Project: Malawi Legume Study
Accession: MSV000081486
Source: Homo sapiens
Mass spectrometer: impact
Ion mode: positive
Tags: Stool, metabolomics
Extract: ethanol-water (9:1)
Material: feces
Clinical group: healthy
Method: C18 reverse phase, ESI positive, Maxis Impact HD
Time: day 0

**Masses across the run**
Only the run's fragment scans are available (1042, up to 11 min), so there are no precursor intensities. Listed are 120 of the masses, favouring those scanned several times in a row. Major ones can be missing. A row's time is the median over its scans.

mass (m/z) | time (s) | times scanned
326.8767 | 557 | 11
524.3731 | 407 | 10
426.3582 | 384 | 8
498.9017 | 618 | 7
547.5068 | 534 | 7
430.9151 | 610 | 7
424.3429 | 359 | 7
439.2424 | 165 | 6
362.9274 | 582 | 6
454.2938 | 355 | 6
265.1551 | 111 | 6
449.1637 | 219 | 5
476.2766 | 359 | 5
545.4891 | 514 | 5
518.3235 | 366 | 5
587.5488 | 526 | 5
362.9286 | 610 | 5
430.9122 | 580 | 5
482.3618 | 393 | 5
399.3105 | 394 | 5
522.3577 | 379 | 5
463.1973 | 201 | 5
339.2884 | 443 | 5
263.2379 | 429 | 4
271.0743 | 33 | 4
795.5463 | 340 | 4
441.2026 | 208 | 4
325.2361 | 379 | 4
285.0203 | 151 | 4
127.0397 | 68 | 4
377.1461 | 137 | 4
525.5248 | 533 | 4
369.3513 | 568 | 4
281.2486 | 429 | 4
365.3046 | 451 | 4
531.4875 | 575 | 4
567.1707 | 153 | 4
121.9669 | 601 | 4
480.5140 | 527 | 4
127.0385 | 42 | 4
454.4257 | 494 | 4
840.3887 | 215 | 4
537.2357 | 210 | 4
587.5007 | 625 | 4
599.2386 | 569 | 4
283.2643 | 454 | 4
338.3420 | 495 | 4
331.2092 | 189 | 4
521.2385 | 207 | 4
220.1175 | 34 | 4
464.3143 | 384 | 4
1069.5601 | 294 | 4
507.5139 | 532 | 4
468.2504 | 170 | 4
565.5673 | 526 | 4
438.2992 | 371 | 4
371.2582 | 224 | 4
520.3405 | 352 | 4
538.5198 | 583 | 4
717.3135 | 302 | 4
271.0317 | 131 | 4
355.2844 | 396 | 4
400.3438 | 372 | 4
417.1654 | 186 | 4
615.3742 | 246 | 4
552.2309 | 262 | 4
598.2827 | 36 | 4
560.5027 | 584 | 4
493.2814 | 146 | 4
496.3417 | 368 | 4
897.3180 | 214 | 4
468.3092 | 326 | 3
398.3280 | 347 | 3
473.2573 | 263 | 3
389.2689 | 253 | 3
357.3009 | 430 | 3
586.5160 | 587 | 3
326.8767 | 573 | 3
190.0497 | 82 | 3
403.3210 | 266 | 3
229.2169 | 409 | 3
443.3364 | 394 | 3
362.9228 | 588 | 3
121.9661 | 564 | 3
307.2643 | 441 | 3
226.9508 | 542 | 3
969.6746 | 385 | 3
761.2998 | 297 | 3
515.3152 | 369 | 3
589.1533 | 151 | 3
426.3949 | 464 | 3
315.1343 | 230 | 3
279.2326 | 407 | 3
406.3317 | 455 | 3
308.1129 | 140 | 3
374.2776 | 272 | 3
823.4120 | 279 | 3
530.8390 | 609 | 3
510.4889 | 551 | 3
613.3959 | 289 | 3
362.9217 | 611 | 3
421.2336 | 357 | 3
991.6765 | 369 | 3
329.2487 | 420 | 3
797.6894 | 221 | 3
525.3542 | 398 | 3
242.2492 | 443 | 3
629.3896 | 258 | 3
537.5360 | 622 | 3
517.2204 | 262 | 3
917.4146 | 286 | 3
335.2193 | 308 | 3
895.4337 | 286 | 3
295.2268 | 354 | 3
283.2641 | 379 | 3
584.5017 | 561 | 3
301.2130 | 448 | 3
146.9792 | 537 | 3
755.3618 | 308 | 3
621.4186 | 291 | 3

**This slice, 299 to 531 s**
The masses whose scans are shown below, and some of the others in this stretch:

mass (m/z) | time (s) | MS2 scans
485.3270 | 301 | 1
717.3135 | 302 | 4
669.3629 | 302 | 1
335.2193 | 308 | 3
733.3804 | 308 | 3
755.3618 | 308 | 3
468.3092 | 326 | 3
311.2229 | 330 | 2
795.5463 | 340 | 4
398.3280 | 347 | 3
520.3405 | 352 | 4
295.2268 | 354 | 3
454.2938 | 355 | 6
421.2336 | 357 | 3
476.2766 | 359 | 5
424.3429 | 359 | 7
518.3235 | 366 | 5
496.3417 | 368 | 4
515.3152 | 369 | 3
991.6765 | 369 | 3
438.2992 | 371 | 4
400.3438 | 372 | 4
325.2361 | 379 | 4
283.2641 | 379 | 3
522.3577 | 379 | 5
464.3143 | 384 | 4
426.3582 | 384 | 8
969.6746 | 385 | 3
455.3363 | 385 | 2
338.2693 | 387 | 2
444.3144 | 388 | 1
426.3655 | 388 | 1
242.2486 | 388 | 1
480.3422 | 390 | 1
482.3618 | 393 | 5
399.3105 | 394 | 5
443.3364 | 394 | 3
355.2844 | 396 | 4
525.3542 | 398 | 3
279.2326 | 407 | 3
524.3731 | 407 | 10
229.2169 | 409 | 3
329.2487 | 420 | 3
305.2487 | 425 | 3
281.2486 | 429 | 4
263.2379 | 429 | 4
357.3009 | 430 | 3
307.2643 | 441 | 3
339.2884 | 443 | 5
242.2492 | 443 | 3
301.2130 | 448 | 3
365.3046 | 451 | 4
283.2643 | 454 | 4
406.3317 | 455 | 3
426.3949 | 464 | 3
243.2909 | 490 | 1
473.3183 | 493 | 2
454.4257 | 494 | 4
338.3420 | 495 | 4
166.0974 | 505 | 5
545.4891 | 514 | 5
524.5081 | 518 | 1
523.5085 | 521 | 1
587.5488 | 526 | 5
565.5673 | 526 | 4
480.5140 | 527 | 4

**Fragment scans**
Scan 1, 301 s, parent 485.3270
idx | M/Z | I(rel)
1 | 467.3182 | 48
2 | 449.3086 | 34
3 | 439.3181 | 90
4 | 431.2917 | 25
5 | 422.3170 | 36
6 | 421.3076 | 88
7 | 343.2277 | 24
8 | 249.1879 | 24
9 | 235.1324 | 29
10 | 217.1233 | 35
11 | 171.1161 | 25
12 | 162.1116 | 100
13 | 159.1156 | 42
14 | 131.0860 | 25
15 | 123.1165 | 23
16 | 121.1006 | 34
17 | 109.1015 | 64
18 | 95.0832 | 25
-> Ion formula C30H45O5+; adduct and structure open. (p = 0.97).
Annotated peaks:
  467.3182 C30H43O4+
  449.3086 C30H41O3+
  439.3181 C29H43O3+
  431.2917 C30H39O2+
  421.3076 C29H41O2+
  343.2277 C22H31O3+
  235.1324 C14H19O3+
  217.1233 C14H17O2+
  171.1161 C13H15+
  159.1156 C12H15+
  131.0860 C10H11+
  123.1165 C9H15+
  121.1006 C9H13+
  109.1015 C8H13+

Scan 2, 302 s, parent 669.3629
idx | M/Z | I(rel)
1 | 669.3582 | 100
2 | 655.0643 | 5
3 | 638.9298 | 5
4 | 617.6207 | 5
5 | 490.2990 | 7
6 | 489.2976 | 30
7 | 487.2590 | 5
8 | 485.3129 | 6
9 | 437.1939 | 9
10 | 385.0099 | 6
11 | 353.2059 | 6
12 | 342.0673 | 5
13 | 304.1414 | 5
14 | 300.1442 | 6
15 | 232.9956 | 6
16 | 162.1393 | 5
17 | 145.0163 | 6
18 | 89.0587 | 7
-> Best ion formula, uncertain: C36H54NaO10+. This ion alone may not settle the call.

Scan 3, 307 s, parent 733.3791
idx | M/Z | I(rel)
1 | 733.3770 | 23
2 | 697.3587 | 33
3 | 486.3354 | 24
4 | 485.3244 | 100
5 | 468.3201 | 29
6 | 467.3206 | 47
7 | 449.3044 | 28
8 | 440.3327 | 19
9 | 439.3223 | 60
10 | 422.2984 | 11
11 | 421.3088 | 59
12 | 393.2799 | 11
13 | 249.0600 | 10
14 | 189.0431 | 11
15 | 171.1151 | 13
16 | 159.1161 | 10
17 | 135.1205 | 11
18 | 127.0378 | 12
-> Best ion formula, uncertain: C39H57O13+. (p = 0.53).
Annotated peaks:
  733.3770 C39H57O13+ (precursor)
  697.3587 C39H53O11+
  485.3244 C30H45O5+
  449.3044 C30H41O3+
  421.3088 C29H41O2+
  393.2799 C27H37O2+
  249.0600 C9H13O8+
  171.1151 C13H15+
  159.1161 C12H15+
  127.0378 C6H7O3+

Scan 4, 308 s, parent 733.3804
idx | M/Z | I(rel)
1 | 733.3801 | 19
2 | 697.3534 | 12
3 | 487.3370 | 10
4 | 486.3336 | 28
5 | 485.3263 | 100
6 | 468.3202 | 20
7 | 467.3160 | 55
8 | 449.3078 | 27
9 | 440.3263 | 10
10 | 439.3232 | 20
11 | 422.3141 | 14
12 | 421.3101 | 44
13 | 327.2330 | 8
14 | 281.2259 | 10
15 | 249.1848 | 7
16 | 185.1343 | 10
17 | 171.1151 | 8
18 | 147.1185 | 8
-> Ion formula C39H57O13+; adduct and structure open. (p = 0.92).
Annotated peaks:
  733.3801 C39H57O13+ (precursor)
  697.3534 C39H53O11+
  485.3263 C30H45O5+
  467.3160 C30H43O4+
  421.3101 C29H41O2+
  327.2330 C22H31O2+
  281.2259 C21H29+
  249.1848 C16H25O2+
  185.1343 C14H17+
  171.1151 C13H15+
  147.1185 C11H15+

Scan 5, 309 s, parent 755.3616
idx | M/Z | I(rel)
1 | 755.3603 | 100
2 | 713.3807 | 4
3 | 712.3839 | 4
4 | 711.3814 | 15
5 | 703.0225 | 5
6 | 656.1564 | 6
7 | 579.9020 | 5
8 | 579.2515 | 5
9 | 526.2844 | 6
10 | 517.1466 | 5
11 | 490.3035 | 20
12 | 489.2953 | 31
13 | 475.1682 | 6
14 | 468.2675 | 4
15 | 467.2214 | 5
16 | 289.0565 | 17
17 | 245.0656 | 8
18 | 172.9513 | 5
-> Best ion formula, uncertain: C39H56NaO13+. (p = 0.55).
Annotated peaks:
  755.3603 C39H56NaO13+ (precursor)
  579.2515 C31H40NaO9+
  475.1682 C26H28NaO7+
  467.2214 C22H36NaO9+
  289.0565 C11H13O9+

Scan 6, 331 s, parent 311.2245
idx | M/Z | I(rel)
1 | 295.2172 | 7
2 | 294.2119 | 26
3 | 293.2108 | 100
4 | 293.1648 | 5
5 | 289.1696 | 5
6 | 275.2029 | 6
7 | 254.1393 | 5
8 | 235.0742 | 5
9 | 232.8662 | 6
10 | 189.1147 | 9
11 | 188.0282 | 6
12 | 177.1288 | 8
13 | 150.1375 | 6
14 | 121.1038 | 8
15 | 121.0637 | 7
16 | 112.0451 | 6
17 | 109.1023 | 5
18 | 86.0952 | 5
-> C18H31O4+; most likely C18H30O4 as [M+H]+. No structure assigned. A better scan would help confirm this. (p = 0.73).
Ranked candidates for C18H30O4 [M+H]+:
  Plymuthipyranone B, CCCCCCCCCC1CC(=O)C(=C(O)CCC)C(=O)O1 4%
  not listed 96%
Annotated peaks:
  293.2108 C18H29O3+
  275.2029 C18H27O2+
  177.1288 C12H17O+
  121.0637 C8H9O+
  109.1023 C8H13+

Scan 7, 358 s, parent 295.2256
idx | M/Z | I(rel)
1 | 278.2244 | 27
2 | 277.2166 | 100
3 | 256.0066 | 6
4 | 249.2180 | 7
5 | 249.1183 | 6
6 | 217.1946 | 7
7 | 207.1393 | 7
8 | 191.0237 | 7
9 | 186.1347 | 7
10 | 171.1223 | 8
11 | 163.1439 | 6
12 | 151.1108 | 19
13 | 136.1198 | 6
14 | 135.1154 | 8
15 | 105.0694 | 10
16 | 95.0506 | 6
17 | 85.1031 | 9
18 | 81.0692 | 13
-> Ion formula C18H31O3+; adduct and structure open. (p = 0.99).
Annotated peaks:
  277.2166 C18H29O2+
  217.1946 C16H25+
  207.1393 C13H19O2+
  151.1108 C10H15O+
  135.1154 C10H15+
  105.0694 C8H9+
  95.0506 C6H7O+
  81.0692 C6H9+

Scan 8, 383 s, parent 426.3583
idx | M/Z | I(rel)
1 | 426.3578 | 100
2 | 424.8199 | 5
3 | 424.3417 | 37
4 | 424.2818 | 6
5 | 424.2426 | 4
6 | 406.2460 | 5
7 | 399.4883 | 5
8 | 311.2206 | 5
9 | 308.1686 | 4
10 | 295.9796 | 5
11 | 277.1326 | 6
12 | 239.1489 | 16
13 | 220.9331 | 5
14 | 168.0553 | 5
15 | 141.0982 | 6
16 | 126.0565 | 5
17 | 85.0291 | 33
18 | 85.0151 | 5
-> Best ion formula, uncertain: C25H48NO4+. A better scan would help confirm this.

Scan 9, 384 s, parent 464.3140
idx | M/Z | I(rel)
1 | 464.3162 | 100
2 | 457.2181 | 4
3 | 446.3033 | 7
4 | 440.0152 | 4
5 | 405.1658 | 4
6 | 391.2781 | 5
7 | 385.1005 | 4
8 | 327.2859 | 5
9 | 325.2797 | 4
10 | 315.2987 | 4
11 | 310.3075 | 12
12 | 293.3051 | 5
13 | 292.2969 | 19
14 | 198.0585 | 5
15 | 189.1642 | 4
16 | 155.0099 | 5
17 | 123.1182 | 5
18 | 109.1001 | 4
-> Tentatively the lipid LPE O-18:2 (C23H46NO6P, [M+H]+). A better scan would help confirm this. (p = 0.54).
Annotated peaks:
  464.3162 C23H47NO6P+ (precursor)
  446.3033 C23H45NO5P+
  327.2859 C20H39O3+
  310.3075 C20H40NO+
  292.2969 C20H38N+
  189.1642 C14H21+
  155.0099 C3H8O5P+
  123.1182 C9H15+
  109.1001 C8H13+

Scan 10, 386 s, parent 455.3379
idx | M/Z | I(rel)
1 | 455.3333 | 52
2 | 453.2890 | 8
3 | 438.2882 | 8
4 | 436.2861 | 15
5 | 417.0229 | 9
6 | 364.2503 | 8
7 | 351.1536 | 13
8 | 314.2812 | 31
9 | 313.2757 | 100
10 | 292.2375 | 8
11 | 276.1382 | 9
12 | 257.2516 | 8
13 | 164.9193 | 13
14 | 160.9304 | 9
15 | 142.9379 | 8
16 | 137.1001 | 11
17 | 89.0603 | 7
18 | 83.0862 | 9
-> Best ion formula, uncertain: C24H48NaO6+. A better scan would help confirm this. (p = 0.73).
Annotated peaks:
  455.3333 C24H48NaO6+ (precursor)
  313.2757 C19H37O3+
  83.0862 C6H11+

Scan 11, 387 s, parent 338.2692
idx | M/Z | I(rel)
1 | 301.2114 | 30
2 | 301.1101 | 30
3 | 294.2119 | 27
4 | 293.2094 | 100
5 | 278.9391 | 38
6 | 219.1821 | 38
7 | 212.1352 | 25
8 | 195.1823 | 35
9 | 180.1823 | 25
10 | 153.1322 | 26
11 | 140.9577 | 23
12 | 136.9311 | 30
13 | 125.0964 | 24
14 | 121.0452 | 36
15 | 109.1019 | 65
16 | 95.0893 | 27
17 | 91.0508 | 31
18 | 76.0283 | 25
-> Best ion formula, uncertain: C20H36NO3+.

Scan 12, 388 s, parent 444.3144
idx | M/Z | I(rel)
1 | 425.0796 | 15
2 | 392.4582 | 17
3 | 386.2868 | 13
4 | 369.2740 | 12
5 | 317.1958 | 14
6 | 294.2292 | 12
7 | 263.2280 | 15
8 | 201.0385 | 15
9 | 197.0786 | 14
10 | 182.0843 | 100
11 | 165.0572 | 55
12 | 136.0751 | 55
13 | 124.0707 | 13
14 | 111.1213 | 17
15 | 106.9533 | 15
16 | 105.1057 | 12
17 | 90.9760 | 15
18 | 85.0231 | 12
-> Ion formula C27H42NO4+; adduct and structure open. A better scan would help confirm this.

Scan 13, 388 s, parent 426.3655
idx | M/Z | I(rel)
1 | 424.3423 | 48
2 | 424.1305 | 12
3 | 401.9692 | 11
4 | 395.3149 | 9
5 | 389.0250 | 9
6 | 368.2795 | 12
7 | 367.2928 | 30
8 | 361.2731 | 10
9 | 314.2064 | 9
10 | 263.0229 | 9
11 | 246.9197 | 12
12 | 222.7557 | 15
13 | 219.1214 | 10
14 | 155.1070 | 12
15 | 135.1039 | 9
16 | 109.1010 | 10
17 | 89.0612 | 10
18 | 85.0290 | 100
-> Losses from the precursor: C3H9N to 367.2928. Small ions: 89.0612 C4H9O2+, 85.0290 C4H5O2+.

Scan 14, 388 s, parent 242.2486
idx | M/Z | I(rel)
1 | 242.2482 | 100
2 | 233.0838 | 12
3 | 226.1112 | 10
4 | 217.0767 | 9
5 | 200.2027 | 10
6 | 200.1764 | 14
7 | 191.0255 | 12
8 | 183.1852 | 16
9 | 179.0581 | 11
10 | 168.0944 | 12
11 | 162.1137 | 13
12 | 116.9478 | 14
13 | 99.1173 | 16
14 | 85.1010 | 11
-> Best ion formula, uncertain: C15H32NO+. A better scan would help confirm this.

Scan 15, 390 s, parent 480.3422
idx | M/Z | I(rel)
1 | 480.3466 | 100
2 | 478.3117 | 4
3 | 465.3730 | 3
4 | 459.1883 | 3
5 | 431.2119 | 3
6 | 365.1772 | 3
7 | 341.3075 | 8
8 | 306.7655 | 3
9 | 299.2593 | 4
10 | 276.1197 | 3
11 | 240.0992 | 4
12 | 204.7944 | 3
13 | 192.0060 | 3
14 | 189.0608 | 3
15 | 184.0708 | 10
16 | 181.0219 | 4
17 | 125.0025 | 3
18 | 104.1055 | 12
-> Tentatively the lipid LPC O-16:1 (C24H50NO6P, [M+H]+).

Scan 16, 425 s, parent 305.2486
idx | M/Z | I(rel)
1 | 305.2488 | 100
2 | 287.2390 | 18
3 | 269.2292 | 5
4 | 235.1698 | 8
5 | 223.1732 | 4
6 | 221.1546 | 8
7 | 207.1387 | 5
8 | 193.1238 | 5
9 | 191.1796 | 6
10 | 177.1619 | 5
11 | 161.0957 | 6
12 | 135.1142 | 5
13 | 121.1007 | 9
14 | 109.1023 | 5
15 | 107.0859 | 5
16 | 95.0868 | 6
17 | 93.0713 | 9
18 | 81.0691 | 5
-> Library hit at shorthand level: FA 20:4 | C20H32O2 | [M+H]+. Double-bond position and branching are not determined.
Annotated peaks:
  305.2488 C20H33O2+ (precursor)
  287.2390 C20H31O+
  269.2292 C20H29+
  235.1698 C15H23O2+
  221.1546 C14H21O2+
  207.1387 C13H19O2+
  193.1238 C12H17O2+
  191.1796 C14H23+
  177.1619 C13H21+
  161.0957 C11H13O+
  121.1007 C9H13+
  109.1023 C8H13+
  107.0859 C8H11+
  95.0868 C7H11+
  93.0713 C7H9+
  81.0691 C6H9+

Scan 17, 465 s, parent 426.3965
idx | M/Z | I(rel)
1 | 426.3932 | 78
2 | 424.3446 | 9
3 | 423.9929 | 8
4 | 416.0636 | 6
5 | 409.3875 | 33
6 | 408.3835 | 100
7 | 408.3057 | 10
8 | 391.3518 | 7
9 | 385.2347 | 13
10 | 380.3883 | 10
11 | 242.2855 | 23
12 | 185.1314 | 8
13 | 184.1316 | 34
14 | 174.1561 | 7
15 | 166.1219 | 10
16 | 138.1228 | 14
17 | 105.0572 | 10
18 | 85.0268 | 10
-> C26H52NO3+; most likely C26H51NO3 as [M+H]+. No structure assigned. (p = 0.92).
Ranked candidates for C26H51NO3 [M+H]+:
  CCCCCCCCCCCCCCCCNC(=O)CCCCCCCCC(=O)O (in silico) 18%
  not listed 82%
Annotated peaks:
  426.3932 C26H52NO3+ (precursor)
  408.3835 C26H50NO2+
  380.3883 C25H50NO+
  242.2855 C16H36N+
  185.1314 C14H17+
  184.1316 C10H18NO2+
  166.1219 C10H16NO+
  85.0268 C4H5O2+

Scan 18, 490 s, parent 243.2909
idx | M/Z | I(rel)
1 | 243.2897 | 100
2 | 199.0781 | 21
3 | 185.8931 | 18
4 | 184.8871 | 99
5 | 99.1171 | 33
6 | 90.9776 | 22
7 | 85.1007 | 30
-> No confident match or formula.

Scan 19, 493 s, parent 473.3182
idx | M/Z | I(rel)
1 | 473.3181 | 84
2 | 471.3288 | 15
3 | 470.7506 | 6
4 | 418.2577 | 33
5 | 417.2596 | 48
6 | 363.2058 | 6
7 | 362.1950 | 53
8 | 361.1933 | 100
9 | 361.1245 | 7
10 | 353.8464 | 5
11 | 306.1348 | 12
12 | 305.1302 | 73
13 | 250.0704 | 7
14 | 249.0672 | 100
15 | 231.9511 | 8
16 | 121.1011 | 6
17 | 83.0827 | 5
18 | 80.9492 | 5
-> C29H46O3P+; most likely C29H45O3P as [M+H]+. No structure assigned. (p = 0.91).
Ranked candidates for C29H45O3P [M+H]+:
  CC(C)(C)c1ccc(OP(C)(=O)Oc2ccc(C(C)(C)C)cc2C(C)(C)C)c(C(C)(C)C)c1 25%
  bis(2,4-ditert-butylphenyl) methyl phosphite, COP(Oc1ccc(C(C)(C)C)cc1C(C)(C)C)Oc1ccc(C(C)(C)C)cc1C(C)(C)C 14%
  Cc1cc(C(C)(C)C)c(OP(O)Oc2ccc(C(C)(C)C)cc2C(C)(C)C)c(C(C)(C)C)c1 11%
  not listed 50%
Annotated peaks:
  473.3181 C29H46O3P+ (precursor)
  417.2596 C25H38O3P+
  363.2058 C21H32O3P+
  361.1933 C21H30O3P+
  305.1302 C17H22O3P+
  121.1011 C9H13+

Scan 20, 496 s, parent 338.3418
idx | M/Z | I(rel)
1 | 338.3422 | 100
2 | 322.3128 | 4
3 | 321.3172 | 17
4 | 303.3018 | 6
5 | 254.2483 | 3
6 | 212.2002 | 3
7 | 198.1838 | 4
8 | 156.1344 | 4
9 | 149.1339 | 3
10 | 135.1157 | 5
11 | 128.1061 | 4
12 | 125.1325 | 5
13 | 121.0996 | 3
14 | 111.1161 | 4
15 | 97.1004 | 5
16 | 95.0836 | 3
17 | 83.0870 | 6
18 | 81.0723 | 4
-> C22H44NO+; most likely C22H43NO as [M+H]+. No structure assigned. (p = 0.97).
Annotated peaks:
  338.3422 C22H44NO+ (precursor)
  322.3128 C21H40NO+
  321.3172 C22H41O+
  303.3018 C22H39+
  254.2483 C16H32NO+
  212.2002 C13H26NO+
  198.1838 C12H24NO+
  149.1339 C11H17+
  135.1157 C10H15+
  128.1061 C7H14NO+
  125.1325 C9H17+
  121.0996 C9H13+
  111.1161 C8H15+
  97.1004 C7H13+
  83.0870 C6H11+

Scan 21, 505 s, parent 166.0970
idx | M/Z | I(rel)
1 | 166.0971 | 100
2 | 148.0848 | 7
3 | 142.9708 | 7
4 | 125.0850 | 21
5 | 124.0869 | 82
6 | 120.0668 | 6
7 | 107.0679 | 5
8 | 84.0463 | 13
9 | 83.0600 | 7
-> C8H12N3O+; most likely C8H11N3O as [M+H]+. No structure assigned. (p = 0.97).
Annotated peaks:
  166.0971 C8H12N3O+ (precursor)
  124.0869 C6H10N3+
  83.0600 C4H7N2+

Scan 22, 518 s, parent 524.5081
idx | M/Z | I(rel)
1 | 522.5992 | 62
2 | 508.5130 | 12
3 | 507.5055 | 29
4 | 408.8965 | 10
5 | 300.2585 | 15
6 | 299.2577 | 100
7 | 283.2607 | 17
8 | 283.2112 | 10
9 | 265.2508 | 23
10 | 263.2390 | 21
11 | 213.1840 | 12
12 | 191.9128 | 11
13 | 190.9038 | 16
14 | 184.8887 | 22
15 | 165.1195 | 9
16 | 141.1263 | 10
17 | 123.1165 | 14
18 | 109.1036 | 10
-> No annotation.

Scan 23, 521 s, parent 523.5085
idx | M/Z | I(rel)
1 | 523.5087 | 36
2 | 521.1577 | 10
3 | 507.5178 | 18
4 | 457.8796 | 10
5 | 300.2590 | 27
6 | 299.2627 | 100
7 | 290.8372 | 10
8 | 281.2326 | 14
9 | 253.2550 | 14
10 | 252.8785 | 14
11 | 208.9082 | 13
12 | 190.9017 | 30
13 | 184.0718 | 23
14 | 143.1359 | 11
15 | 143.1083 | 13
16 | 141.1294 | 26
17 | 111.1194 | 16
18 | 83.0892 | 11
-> Small ions: 143.1083 C8H15O2+.

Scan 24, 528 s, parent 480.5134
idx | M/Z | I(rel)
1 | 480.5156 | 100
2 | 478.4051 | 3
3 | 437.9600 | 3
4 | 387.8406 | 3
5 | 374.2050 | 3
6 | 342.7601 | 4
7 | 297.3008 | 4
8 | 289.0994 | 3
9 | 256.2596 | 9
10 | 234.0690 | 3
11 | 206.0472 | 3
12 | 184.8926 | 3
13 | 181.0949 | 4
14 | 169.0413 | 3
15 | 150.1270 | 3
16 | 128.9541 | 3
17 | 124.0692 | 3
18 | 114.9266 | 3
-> Best ion formula, uncertain: C32H66NO+. A better scan would help confirm this.

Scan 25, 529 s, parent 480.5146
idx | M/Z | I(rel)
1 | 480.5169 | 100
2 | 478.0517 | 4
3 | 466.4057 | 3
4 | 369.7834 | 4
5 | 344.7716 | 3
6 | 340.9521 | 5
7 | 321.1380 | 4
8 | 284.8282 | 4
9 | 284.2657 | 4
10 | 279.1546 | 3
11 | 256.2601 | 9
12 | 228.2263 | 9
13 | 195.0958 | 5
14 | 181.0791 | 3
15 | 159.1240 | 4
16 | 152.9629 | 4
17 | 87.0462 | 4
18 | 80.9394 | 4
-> Best ion formula, uncertain: C32H66NO+. A better scan would help confirm this.

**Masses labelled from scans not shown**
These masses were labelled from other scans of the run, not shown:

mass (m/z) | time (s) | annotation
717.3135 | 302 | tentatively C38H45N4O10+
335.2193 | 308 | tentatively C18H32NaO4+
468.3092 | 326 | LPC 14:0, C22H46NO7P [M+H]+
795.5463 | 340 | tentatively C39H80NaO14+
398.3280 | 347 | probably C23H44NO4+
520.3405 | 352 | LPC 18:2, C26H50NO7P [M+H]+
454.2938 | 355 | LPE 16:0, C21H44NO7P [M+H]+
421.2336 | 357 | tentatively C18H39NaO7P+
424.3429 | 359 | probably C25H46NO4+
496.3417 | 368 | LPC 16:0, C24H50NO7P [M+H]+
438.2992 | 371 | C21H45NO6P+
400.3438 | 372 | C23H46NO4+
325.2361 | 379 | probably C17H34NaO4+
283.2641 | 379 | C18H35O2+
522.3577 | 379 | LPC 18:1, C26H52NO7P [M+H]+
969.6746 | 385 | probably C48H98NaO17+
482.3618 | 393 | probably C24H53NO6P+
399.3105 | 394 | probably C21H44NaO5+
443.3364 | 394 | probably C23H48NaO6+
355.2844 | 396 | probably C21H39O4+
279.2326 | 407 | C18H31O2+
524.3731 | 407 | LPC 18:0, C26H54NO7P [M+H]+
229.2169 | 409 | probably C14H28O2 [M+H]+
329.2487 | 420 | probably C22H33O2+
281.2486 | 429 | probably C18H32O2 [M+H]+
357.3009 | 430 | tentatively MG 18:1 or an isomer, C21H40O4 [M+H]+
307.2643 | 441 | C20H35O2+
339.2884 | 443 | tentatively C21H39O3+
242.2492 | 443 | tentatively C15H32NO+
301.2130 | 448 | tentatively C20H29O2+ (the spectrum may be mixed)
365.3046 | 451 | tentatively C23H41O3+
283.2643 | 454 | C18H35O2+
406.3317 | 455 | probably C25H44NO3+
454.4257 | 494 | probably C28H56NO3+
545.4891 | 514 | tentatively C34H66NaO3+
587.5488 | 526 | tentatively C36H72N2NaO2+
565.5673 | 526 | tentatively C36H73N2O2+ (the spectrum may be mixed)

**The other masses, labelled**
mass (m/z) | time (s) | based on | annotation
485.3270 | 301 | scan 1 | C30H45O5+
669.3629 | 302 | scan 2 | tentatively C36H54NaO10+
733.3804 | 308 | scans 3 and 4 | tentatively C39H57O13+
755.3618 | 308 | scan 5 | tentatively C39H56NaO13+
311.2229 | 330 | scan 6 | probably C18H30O4 [M+H]+
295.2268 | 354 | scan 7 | C18H31O3+
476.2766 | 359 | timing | probably [M+Na]+ of the molecule that gives 454.2938 (LPE 16:0)
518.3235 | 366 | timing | probably [M+Na]+ of the molecule that gives 496.3417 (LPC 16:0)
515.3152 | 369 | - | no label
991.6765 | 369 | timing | probably [2M+H]+ of the molecule that gives 496.3417 (LPC 16:0)
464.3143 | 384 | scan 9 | tentatively LPE O-18:2, C23H46NO6P [M+H]+
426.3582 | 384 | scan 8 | tentatively C25H48NO4+
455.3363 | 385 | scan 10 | tentatively C24H48NaO6+
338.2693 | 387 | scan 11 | tentatively C20H36NO3+
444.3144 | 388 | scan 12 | probably C27H42NO4+
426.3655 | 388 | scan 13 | no label
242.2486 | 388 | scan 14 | tentatively C15H32NO+
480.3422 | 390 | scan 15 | tentatively LPC O-16:1, C24H50NO6P [M+H]+
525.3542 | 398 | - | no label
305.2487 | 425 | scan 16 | putatively FA 20:4, C20H32O2 [M+H]+
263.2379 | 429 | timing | probably [M+H-H2O]+ of the molecule that gives 281.2486 (C18H32O2)
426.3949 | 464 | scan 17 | probably C26H51NO3 [M+H]+
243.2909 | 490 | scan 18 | no label
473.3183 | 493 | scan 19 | probably C29H45O3P [M+H]+
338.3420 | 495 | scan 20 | probably C22H43NO [M+H]+
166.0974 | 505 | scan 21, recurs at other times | probably C8H11N3O [M+H]+ (perhaps background, or a peak's tail)
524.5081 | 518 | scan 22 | no label
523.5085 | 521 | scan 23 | no label
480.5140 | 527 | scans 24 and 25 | tentatively C32H66NO+

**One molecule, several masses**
- At 355 s, 2 masses probably come from one molecule, LPE 16:0 (C21H44NO7P): 454.2938 [M+H]+ and 476.2766 [M+Na]+.
- At 368 s, 3 masses probably come from one molecule, LPC 16:0 (C24H50NO7P): 496.3417 [M+H]+, 518.3235 [M+Na]+ and 991.6765 [2M+H]+.
- At 429 s, 2 masses probably come from one molecule, C18H32O2: 281.2486 [M+H]+ and 263.2379 [M+H-H2O]+.